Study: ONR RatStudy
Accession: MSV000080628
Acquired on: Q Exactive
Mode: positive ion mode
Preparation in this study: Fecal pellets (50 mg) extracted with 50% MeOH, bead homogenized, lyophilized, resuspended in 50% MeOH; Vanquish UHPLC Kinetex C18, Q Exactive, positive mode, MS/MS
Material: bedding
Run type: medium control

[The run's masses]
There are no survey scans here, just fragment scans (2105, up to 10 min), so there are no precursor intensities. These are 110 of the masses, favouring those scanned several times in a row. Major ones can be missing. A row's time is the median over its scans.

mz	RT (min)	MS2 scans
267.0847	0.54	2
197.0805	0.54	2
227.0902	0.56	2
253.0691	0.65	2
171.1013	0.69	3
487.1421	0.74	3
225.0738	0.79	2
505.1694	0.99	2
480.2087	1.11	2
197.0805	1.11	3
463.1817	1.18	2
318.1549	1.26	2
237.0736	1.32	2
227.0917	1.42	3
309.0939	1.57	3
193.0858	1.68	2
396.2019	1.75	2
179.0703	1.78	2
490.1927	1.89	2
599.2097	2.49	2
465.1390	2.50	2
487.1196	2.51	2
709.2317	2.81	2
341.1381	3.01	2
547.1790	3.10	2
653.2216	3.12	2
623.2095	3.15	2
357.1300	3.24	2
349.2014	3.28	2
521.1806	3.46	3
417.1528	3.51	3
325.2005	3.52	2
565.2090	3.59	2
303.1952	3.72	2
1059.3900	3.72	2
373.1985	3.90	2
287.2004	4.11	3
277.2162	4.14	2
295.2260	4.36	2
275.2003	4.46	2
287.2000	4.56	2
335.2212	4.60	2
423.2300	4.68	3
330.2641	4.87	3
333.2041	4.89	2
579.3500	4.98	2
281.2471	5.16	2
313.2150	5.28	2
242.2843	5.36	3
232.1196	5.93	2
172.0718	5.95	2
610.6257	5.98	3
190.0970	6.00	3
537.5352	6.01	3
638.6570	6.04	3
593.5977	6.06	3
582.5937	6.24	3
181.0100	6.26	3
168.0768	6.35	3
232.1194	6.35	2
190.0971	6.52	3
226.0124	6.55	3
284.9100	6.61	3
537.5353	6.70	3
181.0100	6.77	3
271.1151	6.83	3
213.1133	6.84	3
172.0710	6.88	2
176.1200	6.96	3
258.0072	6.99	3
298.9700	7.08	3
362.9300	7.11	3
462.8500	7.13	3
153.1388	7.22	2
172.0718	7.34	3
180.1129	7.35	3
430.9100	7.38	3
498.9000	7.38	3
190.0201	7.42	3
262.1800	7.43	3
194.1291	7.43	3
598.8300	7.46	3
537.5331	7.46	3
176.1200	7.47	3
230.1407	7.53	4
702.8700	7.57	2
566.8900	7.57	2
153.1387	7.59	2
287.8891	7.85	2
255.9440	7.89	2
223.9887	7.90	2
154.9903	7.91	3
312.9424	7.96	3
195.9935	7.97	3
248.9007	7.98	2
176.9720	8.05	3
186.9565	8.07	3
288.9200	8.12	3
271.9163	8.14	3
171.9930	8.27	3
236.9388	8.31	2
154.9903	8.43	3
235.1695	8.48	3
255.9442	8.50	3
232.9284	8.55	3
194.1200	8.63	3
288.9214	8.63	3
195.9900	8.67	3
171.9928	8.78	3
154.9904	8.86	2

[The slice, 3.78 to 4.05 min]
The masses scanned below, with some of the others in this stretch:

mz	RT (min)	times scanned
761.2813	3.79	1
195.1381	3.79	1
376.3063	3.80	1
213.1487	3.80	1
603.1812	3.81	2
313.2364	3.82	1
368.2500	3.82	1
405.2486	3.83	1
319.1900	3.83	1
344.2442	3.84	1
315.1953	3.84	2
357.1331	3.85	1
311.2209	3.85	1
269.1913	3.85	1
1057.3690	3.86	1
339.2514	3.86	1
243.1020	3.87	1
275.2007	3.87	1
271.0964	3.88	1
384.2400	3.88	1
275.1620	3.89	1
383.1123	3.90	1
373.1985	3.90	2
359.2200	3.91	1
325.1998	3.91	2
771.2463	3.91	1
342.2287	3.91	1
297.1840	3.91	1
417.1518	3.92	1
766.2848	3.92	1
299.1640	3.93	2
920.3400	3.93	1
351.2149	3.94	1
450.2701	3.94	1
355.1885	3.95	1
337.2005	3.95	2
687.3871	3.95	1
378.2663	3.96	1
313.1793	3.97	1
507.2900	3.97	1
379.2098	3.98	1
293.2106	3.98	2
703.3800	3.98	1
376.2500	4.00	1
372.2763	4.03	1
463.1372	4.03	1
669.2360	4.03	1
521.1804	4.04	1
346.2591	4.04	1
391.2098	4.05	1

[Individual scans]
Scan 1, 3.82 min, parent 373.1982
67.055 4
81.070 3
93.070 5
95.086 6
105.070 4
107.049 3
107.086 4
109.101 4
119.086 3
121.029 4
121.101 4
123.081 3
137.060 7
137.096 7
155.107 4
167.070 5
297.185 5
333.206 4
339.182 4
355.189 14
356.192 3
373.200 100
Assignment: Ion C20H30NaO5+, likely [M+Na]+ of C20H30O5; structure open.
Annotated peaks:
- 67.055: C5H7+
- 81.070: C6H9+
- 93.070: C7H9+
- 95.086: C7H11+
- 105.070: C8H9+
- 107.049: C7H7O+
- 107.086: C8H11+
- 109.101: C8H13+
- 119.086: C9H11+
- 121.029: C7H5O2+
- 121.101: C9H13+
- 123.081: C8H11O+
- 137.060: C8H9O2+
- 137.096: C9H13O+
- 155.107: C9H15O2+
- 167.070: C9H11O3+
- 297.185: C20H25O2+
- 333.206: C20H29O4+ (loss of HNaO)
- 355.189: C20H28NaO4+ (loss of H2O)
- 373.200: C20H30NaO5+ (precursor)

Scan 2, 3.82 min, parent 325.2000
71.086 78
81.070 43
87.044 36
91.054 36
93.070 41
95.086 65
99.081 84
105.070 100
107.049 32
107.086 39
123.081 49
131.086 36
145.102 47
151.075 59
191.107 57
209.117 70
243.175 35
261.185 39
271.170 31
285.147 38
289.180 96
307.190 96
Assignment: Composition C18H29O5+; not identified further.
Annotated peaks:
- 71.086: C5H11+
- 81.070: C6H9+
- 87.044: C4H7O2+
- 91.054: C7H7+
- 93.070: C7H9+
- 95.086: C7H11+
- 99.081: C6H11O+
- 105.070: C8H9+
- 107.049: C7H7O+
- 107.086: C8H11+
- 123.081: C8H11O+
- 131.086: C10H11+
- 145.102: C11H13+
- 151.075: C9H11O2+
- 191.107: C12H15O2+
- 209.117: C12H17O3+
- 243.175: C17H23O+
- 261.185: C17H25O2+ (loss of CH2O2 + H2O)
- 271.170: C18H23O2+ (loss of 3 H2O)
- 289.180: C18H25O3+ (loss of 2 H2O)
- 307.190: C18H27O4+ (loss of H2O)

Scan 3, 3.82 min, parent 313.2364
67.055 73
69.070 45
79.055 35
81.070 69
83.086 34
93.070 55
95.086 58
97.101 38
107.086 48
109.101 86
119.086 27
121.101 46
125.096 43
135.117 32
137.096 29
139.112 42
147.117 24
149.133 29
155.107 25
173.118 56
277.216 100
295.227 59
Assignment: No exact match. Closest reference: FA 18:2;O3 ([M+H-H2O]+ 311.2217), shifted by +2.0157 (+H2). Ion formula C18H33O4+. Probably two more hydrogens (a reduced form); the site is not known. The link is tentative.
Annotated peaks:
- 67.055: C5H7+
- 69.070: C5H9+
- 79.055: C6H7+
- 81.070: C6H9+
- 83.086: C6H11+
- 93.070: C7H9+
- 95.086: C7H11+
- 97.101: C7H13+
- 107.086: C8H11+
- 109.101: C8H13+
- 119.086: C9H11+
- 121.101: C9H13+
- 125.096: C8H13O+
- 135.117: C10H15+
- 137.096: C9H13O+
- 139.112: C9H15O+
- 147.117: C11H15+
- 149.133: C11H17+
- 277.216: C18H29O2+ (loss of 2 H2O)
- 295.227: C18H31O3+ (loss of H2O)

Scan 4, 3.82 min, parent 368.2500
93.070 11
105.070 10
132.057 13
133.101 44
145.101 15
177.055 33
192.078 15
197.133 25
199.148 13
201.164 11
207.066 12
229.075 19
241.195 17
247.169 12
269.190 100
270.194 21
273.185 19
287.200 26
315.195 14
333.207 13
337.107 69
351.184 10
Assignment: Low-mass fragments fit 145.101 C11H13+, 133.101 C10H13+, 105.070 C8H9+, 93.070 C7H9+.

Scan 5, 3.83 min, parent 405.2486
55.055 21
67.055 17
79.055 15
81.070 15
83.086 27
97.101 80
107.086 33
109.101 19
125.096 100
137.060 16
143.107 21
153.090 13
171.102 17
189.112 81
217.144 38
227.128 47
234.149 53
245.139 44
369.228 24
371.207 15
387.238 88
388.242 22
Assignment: Ion formula probably C20H37O8+.
Annotated peaks:
- 55.055: C4H7+
- 67.055: C5H7+
- 79.055: C6H7+
- 81.070: C6H9+
- 83.086: C6H11+
- 97.101: C7H13+
- 107.086: C8H11+
- 109.101: C8H13+
- 125.096: C8H13O+
- 137.060: C8H9O2+
- 143.107: C8H15O2+
- 153.090: C9H13O2+
- 171.102: C9H15O3+
- 189.112: C9H17O4+
- 217.144: C11H21O4+
- 227.128: C12H19O4+
- 245.139: C12H21O5+
- 369.228: C20H33O6+ (loss of 2 H2O)
- 371.207: C19H31O7+
- 387.238: C20H35O7+ (loss of H2O)

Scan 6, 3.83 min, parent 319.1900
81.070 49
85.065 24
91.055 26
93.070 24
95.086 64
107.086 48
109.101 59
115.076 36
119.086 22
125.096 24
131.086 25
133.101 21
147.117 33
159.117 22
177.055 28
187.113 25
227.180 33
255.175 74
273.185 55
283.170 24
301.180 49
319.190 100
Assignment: Composition C19H27O4+; not identified further.
Annotated peaks:
- 81.070: C6H9+
- 85.065: C5H9O+
- 91.055: C7H7+
- 93.070: C7H9+
- 95.086: C7H11+
- 107.086: C8H11+
- 109.101: C8H13+
- 115.076: C6H11O2+
- 119.086: C9H11+
- 125.096: C8H13O+
- 131.086: C10H11+
- 133.101: C10H13+
- 147.117: C11H15+
- 159.117: C12H15+
- 177.055: C10H9O3+
- 187.113: C13H15O+
- 227.180: C17H23+ (loss of C2H4O4)
- 255.175: C18H23O+ (loss of CH2O2 + H2O)
- 273.185: C18H25O2+ (loss of CH2O2)
- 283.170: C19H23O2+ (loss of 2 H2O)
- 301.180: C19H25O3+ (loss of H2O)
- 319.190: C19H27O4+ (precursor)

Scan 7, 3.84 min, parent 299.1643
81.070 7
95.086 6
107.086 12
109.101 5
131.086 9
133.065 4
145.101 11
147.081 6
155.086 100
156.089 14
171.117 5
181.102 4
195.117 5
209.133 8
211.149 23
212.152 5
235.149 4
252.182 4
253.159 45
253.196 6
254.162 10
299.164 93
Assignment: Composition C19H23O3+; not identified further.
Annotated peaks:
- 81.070: C6H9+
- 95.086: C7H11+
- 107.086: C8H11+
- 109.101: C8H13+
- 131.086: C10H11+
- 133.065: C9H9O+
- 145.101: C11H13+
- 147.081: C10H11O+
- 155.086: C12H11+
- 171.117: C13H15+
- 181.102: C14H13+
- 195.117: C15H15+
- 209.133: C16H17+ (loss of C3H6O3)
- 211.149: C16H19+ (loss of C3H4O3)
- 235.149: C18H19+ (loss of CH2O2 + H2O)
- 253.159: C18H21O+ (loss of CH2O2)
- 299.164: C19H23O3+ (precursor)
Ranked candidates for C19H22O3 [M+H]+:
- CC(=O)c1ccc2c(c1)C1C(=O)OCC3(C)CCCC2(C)C13, p=0.07
- CC(C)c1ccc2c(c1)C(=O)CC1C3(C)CCCC21OC3=O, p=0.04
- not listed, p=0.89

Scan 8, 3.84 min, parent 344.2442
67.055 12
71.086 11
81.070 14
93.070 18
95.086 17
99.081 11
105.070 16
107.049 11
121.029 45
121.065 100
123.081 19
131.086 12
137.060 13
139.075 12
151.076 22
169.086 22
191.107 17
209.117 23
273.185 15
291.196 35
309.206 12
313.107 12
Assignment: Ion C18H34NO5+, likely [M+NH4]+ of C18H30O5; structure open.
Annotated peaks:
- 67.055: C5H7+
- 71.086: C5H11+
- 81.070: C6H9+
- 93.070: C7H9+
- 95.086: C7H11+
- 99.081: C6H11O+
- 105.070: C8H9+
- 107.049: C7H7O+
- 121.029: C7H5O2+
- 121.065: C8H9O+
- 123.081: C8H11O+
- 131.086: C10H11+
- 137.060: C8H9O2+
- 139.075: C8H11O2+
- 151.076: C9H11O2+
- 169.086: C9H13O3+
- 273.185: C18H25O2+
- 291.196: C18H27O3+ (loss of 2 H2O + NH3)
- 309.206: C18H29O4+ (loss of H2O + NH3)

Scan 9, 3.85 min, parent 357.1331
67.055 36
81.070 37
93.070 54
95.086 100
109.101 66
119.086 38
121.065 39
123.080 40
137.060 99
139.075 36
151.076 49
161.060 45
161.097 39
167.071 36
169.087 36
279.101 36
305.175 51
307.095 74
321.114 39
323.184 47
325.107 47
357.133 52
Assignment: Composition C20H21O6+; not identified further.
Annotated peaks:
- 67.055: C5H7+
- 81.070: C6H9+
- 93.070: C7H9+
- 95.086: C7H11+
- 109.101: C8H13+
- 119.086: C9H11+
- 121.065: C8H9O+
- 123.080: C8H11O+
- 137.060: C8H9O2+
- 139.075: C8H11O2+
- 151.076: C9H11O2+
- 161.060: C10H9O2+
- 161.097: C11H13O+
- 167.071: C9H11O3+
- 169.087: C9H13O3+
- 279.101: C18H15O3+ (loss of C2H6O3)
- 307.095: C19H15O4+
- 321.114: C20H17O4+ (loss of 2 H2O)
- 325.107: C19H17O5+ (loss of CH4O)
- 357.133: C20H21O6+ (precursor)

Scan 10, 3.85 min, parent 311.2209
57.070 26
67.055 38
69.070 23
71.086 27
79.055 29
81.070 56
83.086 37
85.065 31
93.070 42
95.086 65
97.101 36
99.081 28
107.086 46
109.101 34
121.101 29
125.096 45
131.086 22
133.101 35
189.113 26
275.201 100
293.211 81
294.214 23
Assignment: Composition C18H31O4+; not identified further.
Annotated peaks:
- 57.070: C4H9+
- 67.055: C5H7+
- 69.070: C5H9+
- 71.086: C5H11+
- 79.055: C6H7+
- 81.070: C6H9+
- 83.086: C6H11+
- 85.065: C5H9O+
- 93.070: C7H9+
- 95.086: C7H11+
- 97.101: C7H13+
- 99.081: C6H11O+
- 107.086: C8H11+
- 109.101: C8H13+
- 121.101: C9H13+
- 125.096: C8H13O+
- 131.086: C10H11+
- 133.101: C10H13+
- 189.113: C9H17O4+
- 275.201: C18H27O2+ (loss of 2 H2O)
- 293.211: C18H29O3+ (loss of H2O)

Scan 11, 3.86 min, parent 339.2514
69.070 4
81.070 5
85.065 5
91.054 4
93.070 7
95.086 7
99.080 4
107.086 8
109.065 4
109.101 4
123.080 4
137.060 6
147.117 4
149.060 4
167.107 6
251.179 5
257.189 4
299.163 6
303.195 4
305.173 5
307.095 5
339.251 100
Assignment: Ion formula probably C20H35O4+.
Annotated peaks:
- 69.070: C5H9+
- 81.070: C6H9+
- 85.065: C5H9O+
- 91.054: C7H7+
- 93.070: C7H9+
- 95.086: C7H11+
- 99.080: C6H11O+
- 107.086: C8H11+
- 109.065: C7H9O+
- 109.101: C8H13+
- 123.080: C8H11O+
- 137.060: C8H9O2+
- 147.117: C11H15+
- 149.060: C9H9O2+
- 167.107: C10H15O2+
- 251.179: C19H23+
- 257.189: C18H25O+
- 339.251: C20H35O4+ (precursor)

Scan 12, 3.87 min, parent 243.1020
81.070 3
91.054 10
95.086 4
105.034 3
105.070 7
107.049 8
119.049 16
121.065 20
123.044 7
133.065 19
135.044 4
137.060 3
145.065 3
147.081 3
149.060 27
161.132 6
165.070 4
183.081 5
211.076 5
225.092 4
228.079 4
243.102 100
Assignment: Composition C15H15O3+; not identified further.
Annotated peaks:
- 81.070: C6H9+
- 91.054: C7H7+
- 95.086: C7H11+
- 105.034: C7H5O+
- 105.070: C8H9+
- 107.049: C7H7O+
- 119.049: C8H7O+
- 121.065: C8H9O+
- 123.044: C7H7O2+
- 133.065: C9H9O+
- 135.044: C8H7O2+
- 137.060: C8H9O2+
- 145.065: C10H9O+ (loss of C5H6O2)
- 147.081: C10H11O+ (loss of C5H4O2)
- 149.060: C9H9O2+ (loss of C6H6O)
- 165.070: C13H9+ (loss of C2H6O3)
- 183.081: C13H11O+ (loss of C2H4O2)
- 211.076: C14H11O2+ (loss of CH4O)
- 225.092: C15H13O2+ (loss of H2O)
- 228.079: C14H12O3+•
- 243.102: C15H15O3+ (precursor)

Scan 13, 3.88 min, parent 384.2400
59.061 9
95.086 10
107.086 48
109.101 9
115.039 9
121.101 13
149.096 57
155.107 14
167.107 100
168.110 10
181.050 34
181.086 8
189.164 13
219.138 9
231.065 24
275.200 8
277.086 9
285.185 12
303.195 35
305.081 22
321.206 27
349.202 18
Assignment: Ion C20H34NO6+, likely [M+NH4]+ of C20H30O6; structure open.
Annotated peaks:
- 95.086: C7H11+
- 107.086: C8H11+
- 109.101: C8H13+
- 115.039: C5H7O3+
- 121.101: C9H13+
- 149.096: C10H13O+
- 155.107: C9H15O2+
- 167.107: C10H15O2+
- 181.050: C9H9O4+
- 181.086: C10H13O3+
- 189.164: C14H21+
- 219.138: C14H19O2+
- 275.200: C18H27O2+
- 285.185: C19H25O2+
- 303.195: C19H27O3+
- 321.206: C19H29O4+ (loss of CH5NO2)
- 349.202: C20H29O5+ (loss of H2O + NH3)

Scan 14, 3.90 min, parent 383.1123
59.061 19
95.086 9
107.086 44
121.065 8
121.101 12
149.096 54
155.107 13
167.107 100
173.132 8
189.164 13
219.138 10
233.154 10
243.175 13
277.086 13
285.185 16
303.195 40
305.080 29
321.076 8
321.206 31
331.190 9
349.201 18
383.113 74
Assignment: Ion C21H19O7+, likely [M+H]+ of C21H18O7; structure open.

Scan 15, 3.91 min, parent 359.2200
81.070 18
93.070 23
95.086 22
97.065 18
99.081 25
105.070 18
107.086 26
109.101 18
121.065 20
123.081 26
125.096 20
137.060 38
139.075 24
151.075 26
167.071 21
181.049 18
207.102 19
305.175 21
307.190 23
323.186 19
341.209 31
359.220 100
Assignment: Ion C20H32NaO4+, likely [M+Na]+ of C20H32O4; structure open. This scan alone may not settle the call.
Annotated peaks:
- 81.070: C6H9+
- 93.070: C7H9+
- 95.086: C7H11+
- 97.065: C6H9O+
- 99.081: C6H11O+
- 105.070: C8H9+
- 107.086: C8H11+
- 109.101: C8H13+
- 121.065: C8H9O+
- 123.081: C8H11O+
- 125.096: C8H13O+
- 137.060: C8H9O2+
- 139.075: C8H11O2+
- 151.075: C9H11O2+
- 167.071: C9H11O3+
- 181.049: C9H9O4+
- 207.102: C12H15O3+
- 341.209: C20H30NaO3+ (loss of H2O)
- 359.220: C20H32NaO4+ (precursor)

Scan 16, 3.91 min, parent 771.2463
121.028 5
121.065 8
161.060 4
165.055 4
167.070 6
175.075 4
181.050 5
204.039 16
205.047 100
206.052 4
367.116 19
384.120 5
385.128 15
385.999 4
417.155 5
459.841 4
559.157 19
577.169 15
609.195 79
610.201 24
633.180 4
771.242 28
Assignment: Ion formula probably C36H44NaO17+. This ion alone may not settle the call.
Annotated peaks:
- 121.028: C7H5O2+
- 121.065: C8H9O+
- 161.060: C10H9O2+
- 165.055: C9H9O3+
- 167.070: C9H11O3+
- 175.075: C11H11O2+
- 181.050: C9H9O4+
- 204.039: C9H9NaO4+•
- 205.047: C9H10NaO4+
- 367.116: C19H20NaO6+
- 559.157: C29H28NaO10+
- 577.169: C29H30NaO11+
- 609.195: C30H34NaO12+
- 771.242: C36H44NaO17+ (precursor)

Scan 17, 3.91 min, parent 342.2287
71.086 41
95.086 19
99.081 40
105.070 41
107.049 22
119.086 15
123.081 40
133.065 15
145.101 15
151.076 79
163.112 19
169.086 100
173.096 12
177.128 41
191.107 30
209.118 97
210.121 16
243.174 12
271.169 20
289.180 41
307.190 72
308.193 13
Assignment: Ion C18H32NO5+, likely [M+NH4]+ of C18H28O5; structure open.
Annotated peaks:
- 71.086: C5H11+
- 95.086: C7H11+
- 99.081: C6H11O+
- 105.070: C8H9+
- 107.049: C7H7O+
- 119.086: C9H11+
- 123.081: C8H11O+
- 133.065: C9H9O+
- 145.101: C11H13+
- 151.076: C9H11O2+
- 163.112: C11H15O+
- 169.086: C9H13O3+
- 173.096: C12H13O+
- 177.128: C12H17O+
- 209.118: C12H17O3+
- 243.174: C17H23O+
- 271.169: C18H23O2+
- 289.180: C18H25O3+ (loss of 2 H2O + NH3)
- 307.190: C18H27O4+ (loss of H2O + NH3)

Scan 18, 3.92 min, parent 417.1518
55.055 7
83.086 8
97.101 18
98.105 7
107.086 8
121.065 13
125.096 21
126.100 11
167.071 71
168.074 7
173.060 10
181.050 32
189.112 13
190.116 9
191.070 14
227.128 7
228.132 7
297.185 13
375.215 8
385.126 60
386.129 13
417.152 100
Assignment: Ion formula probably C20H26NaO8+.
Annotated peaks:
- 55.055: C4H7+
- 83.086: C6H11+
- 97.101: C7H13+
- 107.086: C8H11+
- 121.065: C8H9O+
- 125.096: C8H13O+
- 167.071: C9H11O3+
- 173.060: C11H9O2+
- 181.050: C9H9O4+
- 189.112: C9H17O4+
- 191.070: C11H11O3+
- 227.128: C12H19O4+
- 385.126: C19H22NaO7+ (loss of CH4O)
- 417.152: C20H26NaO8+ (precursor)

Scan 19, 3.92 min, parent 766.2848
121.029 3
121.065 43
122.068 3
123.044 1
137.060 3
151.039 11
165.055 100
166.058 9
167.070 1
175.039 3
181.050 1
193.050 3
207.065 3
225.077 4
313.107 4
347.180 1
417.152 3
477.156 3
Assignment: Ion C36H48NO17+, likely [M+NH4]+ of C36H44O17; structure open.
Annotated peaks:
- 121.065: C8H9O+
- 151.039: C8H7O3+
- 165.055: C9H9O3+

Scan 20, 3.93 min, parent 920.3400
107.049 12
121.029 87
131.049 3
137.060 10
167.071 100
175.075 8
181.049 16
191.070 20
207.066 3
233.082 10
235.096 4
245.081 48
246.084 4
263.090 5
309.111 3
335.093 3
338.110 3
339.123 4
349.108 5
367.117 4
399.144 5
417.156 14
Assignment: Ion C47H54NO18+, likely [M+NH4]+ of C47H50O18; structure open.
Annotated peaks:
- 107.049: C7H7O+
- 121.029: C7H5O2+
- 137.060: C8H9O2+
- 167.071: C9H11O3+
- 175.075: C11H11O2+
- 181.049: C9H9O4+
- 191.070: C11H11O3+
- 233.082: C13H13O4+
- 235.096: C13H15O4+
- 245.081: C14H13O4+
- 263.090: C14H15O5+
- 339.123: C20H19O5+
- 349.108: C21H17O5+
- 367.117: C21H19O6+
- 399.144: C22H23O7+
- 417.156: C22H25O8+

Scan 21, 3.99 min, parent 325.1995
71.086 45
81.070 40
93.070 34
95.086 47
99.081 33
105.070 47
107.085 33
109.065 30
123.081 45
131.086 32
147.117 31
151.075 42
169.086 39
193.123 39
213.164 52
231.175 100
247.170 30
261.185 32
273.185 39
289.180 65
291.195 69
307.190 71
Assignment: Appears at about the same time as scan 17, and together they fit one molecule, C18H28O5, as [M+NH4]+ there and [M+H]+ here. That would make the ion C18H29O5+.
Annotated peaks:
- 71.086: C5H11+
- 81.070: C6H9+
- 93.070: C7H9+
- 95.086: C7H11+
- 99.081: C6H11O+
- 105.070: C8H9+
- 107.085: C8H11+
- 109.065: C7H9O+
- 123.081: C8H11O+
- 131.086: C10H11+
- 147.117: C11H15+
- 151.075: C9H11O2+
- 169.086: C9H13O3+
- 193.123: C12H17O2+
- 213.164: C16H21+
- 231.175: C16H23O+ (loss of C2H6O4)
- 247.170: C16H23O2+ (loss of C2H6O3)
- 261.185: C17H25O2+ (loss of CH2O2 + H2O)
- 289.180: C18H25O3+ (loss of 2 H2O)
- 307.190: C18H27O4+ (loss of H2O)

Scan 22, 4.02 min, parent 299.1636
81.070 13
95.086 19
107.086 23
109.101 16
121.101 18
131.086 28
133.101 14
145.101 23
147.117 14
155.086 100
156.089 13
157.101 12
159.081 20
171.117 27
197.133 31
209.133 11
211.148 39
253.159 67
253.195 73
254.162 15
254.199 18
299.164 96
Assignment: Composition C19H23O3+; not identified further.
Annotated peaks:
- 81.070: C6H9+
- 95.086: C7H11+
- 107.086: C8H11+
- 109.101: C8H13+
- 121.101: C9H13+
- 131.086: C10H11+
- 133.101: C10H13+
- 145.101: C11H13+
- 147.117: C11H15+
- 155.086: C12H11+
- 157.101: C12H13+
- 159.081: C11H11O+
- 171.117: C13H15+
- 197.133: C15H17+
- 209.133: C16H17+ (loss of C3H6O3)
- 211.148: C16H19+ (loss of C3H4O3)
- 253.159: C18H21O+ (loss of CH2O2)
- 299.164: C19H23O3+ (precursor)
Ranked candidates for C19H22O3 [M+H]+:
- CC(=O)c1ccc2c(c1)C1C(=O)OCC3(C)CCCC2(C)C13, p=0.07
- CC(C)c1ccc2c(c1)C(=O)CC1C3(C)CCCC21OC3=O, p=0.04
- not listed, p=0.89

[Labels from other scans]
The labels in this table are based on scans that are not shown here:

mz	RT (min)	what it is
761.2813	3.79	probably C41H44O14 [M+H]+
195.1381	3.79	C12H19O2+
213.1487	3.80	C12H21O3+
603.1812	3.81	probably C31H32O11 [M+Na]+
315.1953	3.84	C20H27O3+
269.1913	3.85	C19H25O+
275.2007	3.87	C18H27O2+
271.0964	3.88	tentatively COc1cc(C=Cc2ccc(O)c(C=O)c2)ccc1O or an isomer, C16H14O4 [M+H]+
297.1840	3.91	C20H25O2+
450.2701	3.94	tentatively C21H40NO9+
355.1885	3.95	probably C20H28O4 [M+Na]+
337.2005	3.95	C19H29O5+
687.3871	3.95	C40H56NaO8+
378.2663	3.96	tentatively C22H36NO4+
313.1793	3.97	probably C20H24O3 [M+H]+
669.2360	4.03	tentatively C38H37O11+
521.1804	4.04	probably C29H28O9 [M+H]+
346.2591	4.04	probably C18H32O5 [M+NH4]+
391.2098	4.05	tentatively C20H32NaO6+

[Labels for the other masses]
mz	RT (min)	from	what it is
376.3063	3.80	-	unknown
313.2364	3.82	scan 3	C18H33O4+
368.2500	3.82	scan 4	unknown
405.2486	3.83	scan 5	tentatively C20H37O8+
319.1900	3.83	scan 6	C19H27O4+
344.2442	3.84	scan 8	probably C18H30O5 [M+NH4]+
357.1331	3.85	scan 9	C20H21O6+
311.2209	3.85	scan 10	C18H31O4+
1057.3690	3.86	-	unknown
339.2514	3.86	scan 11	tentatively C20H35O4+
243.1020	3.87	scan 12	C15H15O3+
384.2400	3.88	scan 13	probably C20H30O6 [M+NH4]+
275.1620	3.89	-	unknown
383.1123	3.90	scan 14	probably C21H18O7 [M+H]+
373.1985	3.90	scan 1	probably C20H30O5 [M+Na]+
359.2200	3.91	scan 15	probably C20H32O4 [M+Na]+
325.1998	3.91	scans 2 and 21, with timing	probably [M+H]+ of the molecule that gives 342.2287 (C18H28O5)
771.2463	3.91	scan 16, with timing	probably [M+Na]+ of the molecule that gives 766.2848 (C36H44O17)
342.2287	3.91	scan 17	probably C18H28O5 [M+NH4]+
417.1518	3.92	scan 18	tentatively C20H26NaO8+
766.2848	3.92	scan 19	probably C36H44O17 [M+NH4]+
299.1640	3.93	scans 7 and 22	C19H23O3+
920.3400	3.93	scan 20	probably C47H50O18 [M+NH4]+
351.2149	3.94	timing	probably [M+H]+ of the molecule that gives 373.1985 (C20H30O5)
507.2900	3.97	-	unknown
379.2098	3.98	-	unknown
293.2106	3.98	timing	probably [M+H-2H2O]+ of the molecule that gives 346.2591 (C18H32O5)
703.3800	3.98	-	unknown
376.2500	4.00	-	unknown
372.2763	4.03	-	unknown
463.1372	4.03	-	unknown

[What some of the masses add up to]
- At 3.90 min, 2 masses probably come from one molecule, C20H30O5: 373.1985 [M+Na]+ and 351.2149 [M+H]+.
- At 3.91 min, 2 masses probably come from one molecule, C18H28O5: 342.2287 [M+NH4]+ and 325.1998 [M+H]+.
- At 3.92 min, 2 masses probably come from one molecule, C36H44O17: 766.2848 [M+NH4]+ and 771.2463 [M+Na]+.
- At 4.04 min, 2 masses probably come from one molecule, C18H32O5: 346.2591 [M+NH4]+ and 293.2106 [M+H-2H2O]+.